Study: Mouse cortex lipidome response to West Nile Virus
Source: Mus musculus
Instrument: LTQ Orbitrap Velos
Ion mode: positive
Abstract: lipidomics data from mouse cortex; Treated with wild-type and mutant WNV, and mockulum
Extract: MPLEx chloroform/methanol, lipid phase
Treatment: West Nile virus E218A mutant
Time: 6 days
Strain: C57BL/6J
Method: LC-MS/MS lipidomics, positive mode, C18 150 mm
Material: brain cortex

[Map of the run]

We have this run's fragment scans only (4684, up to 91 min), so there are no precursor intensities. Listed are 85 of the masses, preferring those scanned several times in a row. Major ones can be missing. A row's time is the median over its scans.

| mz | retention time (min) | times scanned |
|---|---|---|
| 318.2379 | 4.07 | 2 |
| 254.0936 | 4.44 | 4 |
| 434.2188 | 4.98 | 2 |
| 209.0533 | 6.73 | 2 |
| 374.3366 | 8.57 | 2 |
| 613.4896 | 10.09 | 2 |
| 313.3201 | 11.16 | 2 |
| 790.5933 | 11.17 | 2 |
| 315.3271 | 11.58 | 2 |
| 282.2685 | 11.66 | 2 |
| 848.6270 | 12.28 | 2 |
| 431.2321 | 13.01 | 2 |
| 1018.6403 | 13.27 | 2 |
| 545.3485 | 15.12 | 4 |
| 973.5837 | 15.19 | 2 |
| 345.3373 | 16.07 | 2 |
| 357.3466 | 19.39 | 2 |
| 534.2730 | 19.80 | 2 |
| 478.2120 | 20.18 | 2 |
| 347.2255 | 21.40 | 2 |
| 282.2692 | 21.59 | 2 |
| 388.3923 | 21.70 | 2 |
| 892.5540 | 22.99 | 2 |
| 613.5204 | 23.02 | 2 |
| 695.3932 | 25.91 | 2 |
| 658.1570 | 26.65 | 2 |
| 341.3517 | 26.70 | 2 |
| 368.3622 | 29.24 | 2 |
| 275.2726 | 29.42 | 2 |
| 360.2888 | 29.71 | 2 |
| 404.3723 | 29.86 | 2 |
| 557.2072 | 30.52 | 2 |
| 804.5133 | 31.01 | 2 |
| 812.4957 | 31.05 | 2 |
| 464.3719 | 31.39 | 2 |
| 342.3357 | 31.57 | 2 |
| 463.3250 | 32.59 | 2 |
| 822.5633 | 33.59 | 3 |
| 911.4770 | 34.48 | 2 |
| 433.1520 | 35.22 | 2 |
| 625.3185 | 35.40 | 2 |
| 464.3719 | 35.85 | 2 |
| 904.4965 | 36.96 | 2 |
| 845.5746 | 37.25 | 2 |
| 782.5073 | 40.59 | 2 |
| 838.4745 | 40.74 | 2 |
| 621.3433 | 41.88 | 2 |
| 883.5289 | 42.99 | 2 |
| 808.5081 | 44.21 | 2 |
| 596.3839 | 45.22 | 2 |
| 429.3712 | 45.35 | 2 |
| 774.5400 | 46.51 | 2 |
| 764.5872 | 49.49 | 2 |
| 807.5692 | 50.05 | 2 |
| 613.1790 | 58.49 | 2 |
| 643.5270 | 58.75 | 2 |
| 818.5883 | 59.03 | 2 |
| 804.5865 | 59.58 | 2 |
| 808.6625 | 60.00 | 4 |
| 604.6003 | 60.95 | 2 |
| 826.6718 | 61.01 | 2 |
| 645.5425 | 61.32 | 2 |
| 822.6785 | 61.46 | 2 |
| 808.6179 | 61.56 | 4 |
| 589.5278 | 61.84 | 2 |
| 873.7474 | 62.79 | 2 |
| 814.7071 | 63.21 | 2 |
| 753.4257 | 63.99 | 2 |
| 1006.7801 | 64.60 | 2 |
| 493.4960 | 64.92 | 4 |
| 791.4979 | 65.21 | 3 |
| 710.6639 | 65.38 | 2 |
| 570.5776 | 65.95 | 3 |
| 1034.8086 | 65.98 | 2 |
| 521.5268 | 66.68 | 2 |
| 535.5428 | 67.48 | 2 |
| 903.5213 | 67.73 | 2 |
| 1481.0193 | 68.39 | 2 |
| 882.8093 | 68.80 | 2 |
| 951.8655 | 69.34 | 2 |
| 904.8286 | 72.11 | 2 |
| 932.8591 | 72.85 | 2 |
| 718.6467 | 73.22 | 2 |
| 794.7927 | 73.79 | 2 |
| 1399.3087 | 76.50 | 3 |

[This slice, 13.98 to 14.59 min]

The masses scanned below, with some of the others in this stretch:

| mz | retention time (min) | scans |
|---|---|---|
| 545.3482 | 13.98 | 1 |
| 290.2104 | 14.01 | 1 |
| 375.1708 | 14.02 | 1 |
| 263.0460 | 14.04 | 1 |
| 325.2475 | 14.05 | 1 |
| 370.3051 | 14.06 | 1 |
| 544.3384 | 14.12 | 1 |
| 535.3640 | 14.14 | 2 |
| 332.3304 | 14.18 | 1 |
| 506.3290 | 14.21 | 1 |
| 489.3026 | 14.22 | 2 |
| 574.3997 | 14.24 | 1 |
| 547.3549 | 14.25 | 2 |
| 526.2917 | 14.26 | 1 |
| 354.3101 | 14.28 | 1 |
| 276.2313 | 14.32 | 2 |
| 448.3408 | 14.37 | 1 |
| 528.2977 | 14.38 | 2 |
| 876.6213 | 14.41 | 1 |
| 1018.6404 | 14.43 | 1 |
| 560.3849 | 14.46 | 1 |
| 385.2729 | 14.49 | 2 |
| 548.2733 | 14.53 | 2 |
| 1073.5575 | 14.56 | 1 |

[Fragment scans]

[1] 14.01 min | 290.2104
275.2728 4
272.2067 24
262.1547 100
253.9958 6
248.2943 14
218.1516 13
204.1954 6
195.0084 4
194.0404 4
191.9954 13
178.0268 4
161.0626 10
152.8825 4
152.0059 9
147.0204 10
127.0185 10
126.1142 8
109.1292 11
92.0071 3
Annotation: Ion formula probably C18H28NO2+. This scan alone may not settle the call. Some main peaks are unassigned, so the spectrum may be mixed.

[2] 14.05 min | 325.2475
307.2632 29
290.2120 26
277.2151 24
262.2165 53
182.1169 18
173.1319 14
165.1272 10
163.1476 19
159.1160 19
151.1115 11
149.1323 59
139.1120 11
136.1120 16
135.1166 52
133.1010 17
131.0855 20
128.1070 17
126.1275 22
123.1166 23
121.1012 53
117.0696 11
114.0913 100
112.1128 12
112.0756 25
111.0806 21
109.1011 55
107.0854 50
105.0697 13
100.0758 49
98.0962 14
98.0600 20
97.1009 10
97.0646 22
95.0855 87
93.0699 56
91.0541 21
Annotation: Ion formula probably C18H33N2O3+. This scan alone may not settle the call. Confidence 0.64.
Assigned peaks:
91.0541 C7H7+
93.0699 C7H9+
95.0855 C7H11+
97.0646 C6H9O+
97.1009 C7H13+
98.0600 C5H8NO+
98.0962 C6H12N+
100.0758 C5H10NO+
105.0697 C8H9+
107.0854 C8H11+
109.1011 C8H13+
111.0806 C7H11O+
112.0756 C6H10NO+
112.1128 C7H14N+
114.0913 C6H12NO+
117.0696 C9H9+
121.1012 C9H13+
123.1166 C9H15+
126.1275 C8H16N+
128.1070 C7H14NO+
131.0855 C10H11+
133.1010 C10H13+
135.1166 C10H15+
136.1120 C9H14N+
139.1120 C9H15O+
149.1323 C11H17+
151.1115 C10H15O+
159.1160 C12H15+
163.1476 C12H19+
165.1272 C11H17O+
173.1319 C13H17+
182.1169 C10H16NO2+
262.2165 C17H28NO+
290.2120 C18H28NO2+

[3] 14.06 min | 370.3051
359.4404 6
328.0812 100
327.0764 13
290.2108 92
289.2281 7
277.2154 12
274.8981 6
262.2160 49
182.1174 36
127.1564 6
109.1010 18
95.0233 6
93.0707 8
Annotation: By mass alone: 109.1010 C8H13+, 95.0233 C4H3N2O+.

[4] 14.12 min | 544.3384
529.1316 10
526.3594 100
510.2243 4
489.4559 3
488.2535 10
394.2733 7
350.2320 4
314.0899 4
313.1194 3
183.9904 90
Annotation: Ion formula probably C28H51NO7P+. This ion alone may not settle the call.

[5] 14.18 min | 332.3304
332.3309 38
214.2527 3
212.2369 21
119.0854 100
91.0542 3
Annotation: Ion formula C23H42N+; adduct and structure open. Confidence 1.00. Likely class: Benzene and substituted derivatives.
Assigned peaks:
119.0854 C9H11+
212.2369 C14H30N+
332.3309 C23H42N+ (precursor)

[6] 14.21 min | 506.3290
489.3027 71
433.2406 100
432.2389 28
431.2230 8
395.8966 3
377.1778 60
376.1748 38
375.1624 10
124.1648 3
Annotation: Ranked ion formulas (unconfirmed): C29H48NO4S+ 0.28. Precursor loses NH3 to 489.3027.

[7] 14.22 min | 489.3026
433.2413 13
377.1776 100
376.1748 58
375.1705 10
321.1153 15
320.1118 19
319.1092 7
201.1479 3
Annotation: Ion formula probably C29H44O4P+. The selected precursor is its M+2 isotope peak.

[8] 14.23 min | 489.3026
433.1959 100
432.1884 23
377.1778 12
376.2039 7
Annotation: Ion formula probably C29H44O4P+. The selected precursor is its M+2 isotope peak.

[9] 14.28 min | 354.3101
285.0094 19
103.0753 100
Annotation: Ion formula probably C23H41NNa+. This ion alone may not settle the call. Some main peaks are unassigned, so the spectrum may be mixed.

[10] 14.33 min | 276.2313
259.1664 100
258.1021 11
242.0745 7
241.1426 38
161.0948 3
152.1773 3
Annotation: Ion formula C18H30NO+; adduct and structure open. This scan alone may not settle the call. Some main peaks are unassigned, so the spectrum may be mixed.

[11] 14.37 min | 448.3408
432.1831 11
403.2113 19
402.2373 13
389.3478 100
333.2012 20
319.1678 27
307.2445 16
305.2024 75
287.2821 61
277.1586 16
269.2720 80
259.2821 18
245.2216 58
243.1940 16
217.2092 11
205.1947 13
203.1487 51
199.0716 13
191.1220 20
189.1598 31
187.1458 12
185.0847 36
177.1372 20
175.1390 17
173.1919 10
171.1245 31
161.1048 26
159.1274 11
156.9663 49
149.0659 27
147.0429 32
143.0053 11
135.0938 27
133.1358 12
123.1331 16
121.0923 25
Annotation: Ion formula probably C27H46NO4+.

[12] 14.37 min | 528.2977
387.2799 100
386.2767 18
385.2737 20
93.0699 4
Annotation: Ion formula probably C27H45NO7P+. The selected precursor is its M+2 isotope peak. Confidence 0.80.

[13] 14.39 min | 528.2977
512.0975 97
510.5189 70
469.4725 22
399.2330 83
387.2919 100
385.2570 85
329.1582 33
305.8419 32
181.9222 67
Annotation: Ion formula probably C27H45NO7P+. The selected precursor is its M+2 isotope peak.

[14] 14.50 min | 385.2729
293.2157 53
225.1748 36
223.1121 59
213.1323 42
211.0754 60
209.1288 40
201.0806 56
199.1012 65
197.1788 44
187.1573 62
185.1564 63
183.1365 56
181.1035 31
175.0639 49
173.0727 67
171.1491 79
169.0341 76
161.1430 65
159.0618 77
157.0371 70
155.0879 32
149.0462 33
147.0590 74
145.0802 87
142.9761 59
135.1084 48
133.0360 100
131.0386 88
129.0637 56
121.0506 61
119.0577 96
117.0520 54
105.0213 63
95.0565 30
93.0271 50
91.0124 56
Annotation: Ion formula C25H37O3+; adduct and structure open. This scan alone may not settle the call. Some main peaks are unassigned, so the spectrum may be mixed.

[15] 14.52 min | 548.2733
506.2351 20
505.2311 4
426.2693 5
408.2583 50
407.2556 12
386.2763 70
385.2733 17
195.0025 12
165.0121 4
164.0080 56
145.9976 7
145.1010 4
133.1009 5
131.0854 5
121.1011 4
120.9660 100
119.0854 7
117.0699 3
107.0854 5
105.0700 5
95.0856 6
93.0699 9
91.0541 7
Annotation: Ion formula C27H44NNaO7P+; adduct and structure open.

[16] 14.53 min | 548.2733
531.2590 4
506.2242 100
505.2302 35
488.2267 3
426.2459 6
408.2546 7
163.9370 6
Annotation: Ion formula C27H44NNaO7P+; adduct and structure open. This scan alone may not settle the call.

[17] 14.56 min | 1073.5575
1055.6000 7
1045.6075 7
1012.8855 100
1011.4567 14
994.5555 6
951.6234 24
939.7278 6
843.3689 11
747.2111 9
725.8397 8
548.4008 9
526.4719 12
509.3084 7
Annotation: Ion formula C54H88N2NaO14P2+; adduct and structure open. This ion alone may not settle the call. Some main peaks are unassigned, so the spectrum may be mixed.

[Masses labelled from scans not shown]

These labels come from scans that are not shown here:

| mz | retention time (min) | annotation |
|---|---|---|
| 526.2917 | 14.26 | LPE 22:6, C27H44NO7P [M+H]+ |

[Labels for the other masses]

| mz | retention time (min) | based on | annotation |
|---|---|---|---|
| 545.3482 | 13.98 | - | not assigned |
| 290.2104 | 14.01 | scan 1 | tentatively C18H28NO2+ (the spectrum may be mixed) |
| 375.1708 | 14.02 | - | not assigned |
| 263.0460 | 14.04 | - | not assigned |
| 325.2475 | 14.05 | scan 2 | tentatively C18H33N2O3+ |
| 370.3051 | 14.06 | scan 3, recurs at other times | not assigned (perhaps background, or a peak's tail) |
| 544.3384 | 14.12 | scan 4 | tentatively C28H51NO7P+ |
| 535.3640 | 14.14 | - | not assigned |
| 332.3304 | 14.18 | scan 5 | C23H42N+ |
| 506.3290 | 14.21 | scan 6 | not assigned |
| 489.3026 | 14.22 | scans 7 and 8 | perhaps an isotope peak of C29H44O4P+ |
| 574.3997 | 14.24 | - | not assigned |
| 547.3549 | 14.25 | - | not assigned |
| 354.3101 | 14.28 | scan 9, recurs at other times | tentatively C23H41NNa+ (the spectrum may be mixed) (perhaps background, or a peak's tail) |
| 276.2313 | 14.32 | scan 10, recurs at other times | probably C18H30NO+ (the spectrum may be mixed) (perhaps background, or a peak's tail) |
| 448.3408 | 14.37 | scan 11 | tentatively C27H46NO4+ |
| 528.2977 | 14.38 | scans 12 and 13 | perhaps an isotope peak of C27H45NO7P+ |
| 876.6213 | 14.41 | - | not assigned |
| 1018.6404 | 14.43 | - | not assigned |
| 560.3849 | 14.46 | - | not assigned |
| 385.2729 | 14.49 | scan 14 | probably C25H37O3+ (the spectrum may be mixed) |
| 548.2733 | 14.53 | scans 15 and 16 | probably C27H44NNaO7P+ |
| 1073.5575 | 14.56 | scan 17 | probably C54H88N2NaO14P2+ (the spectrum may be mixed) |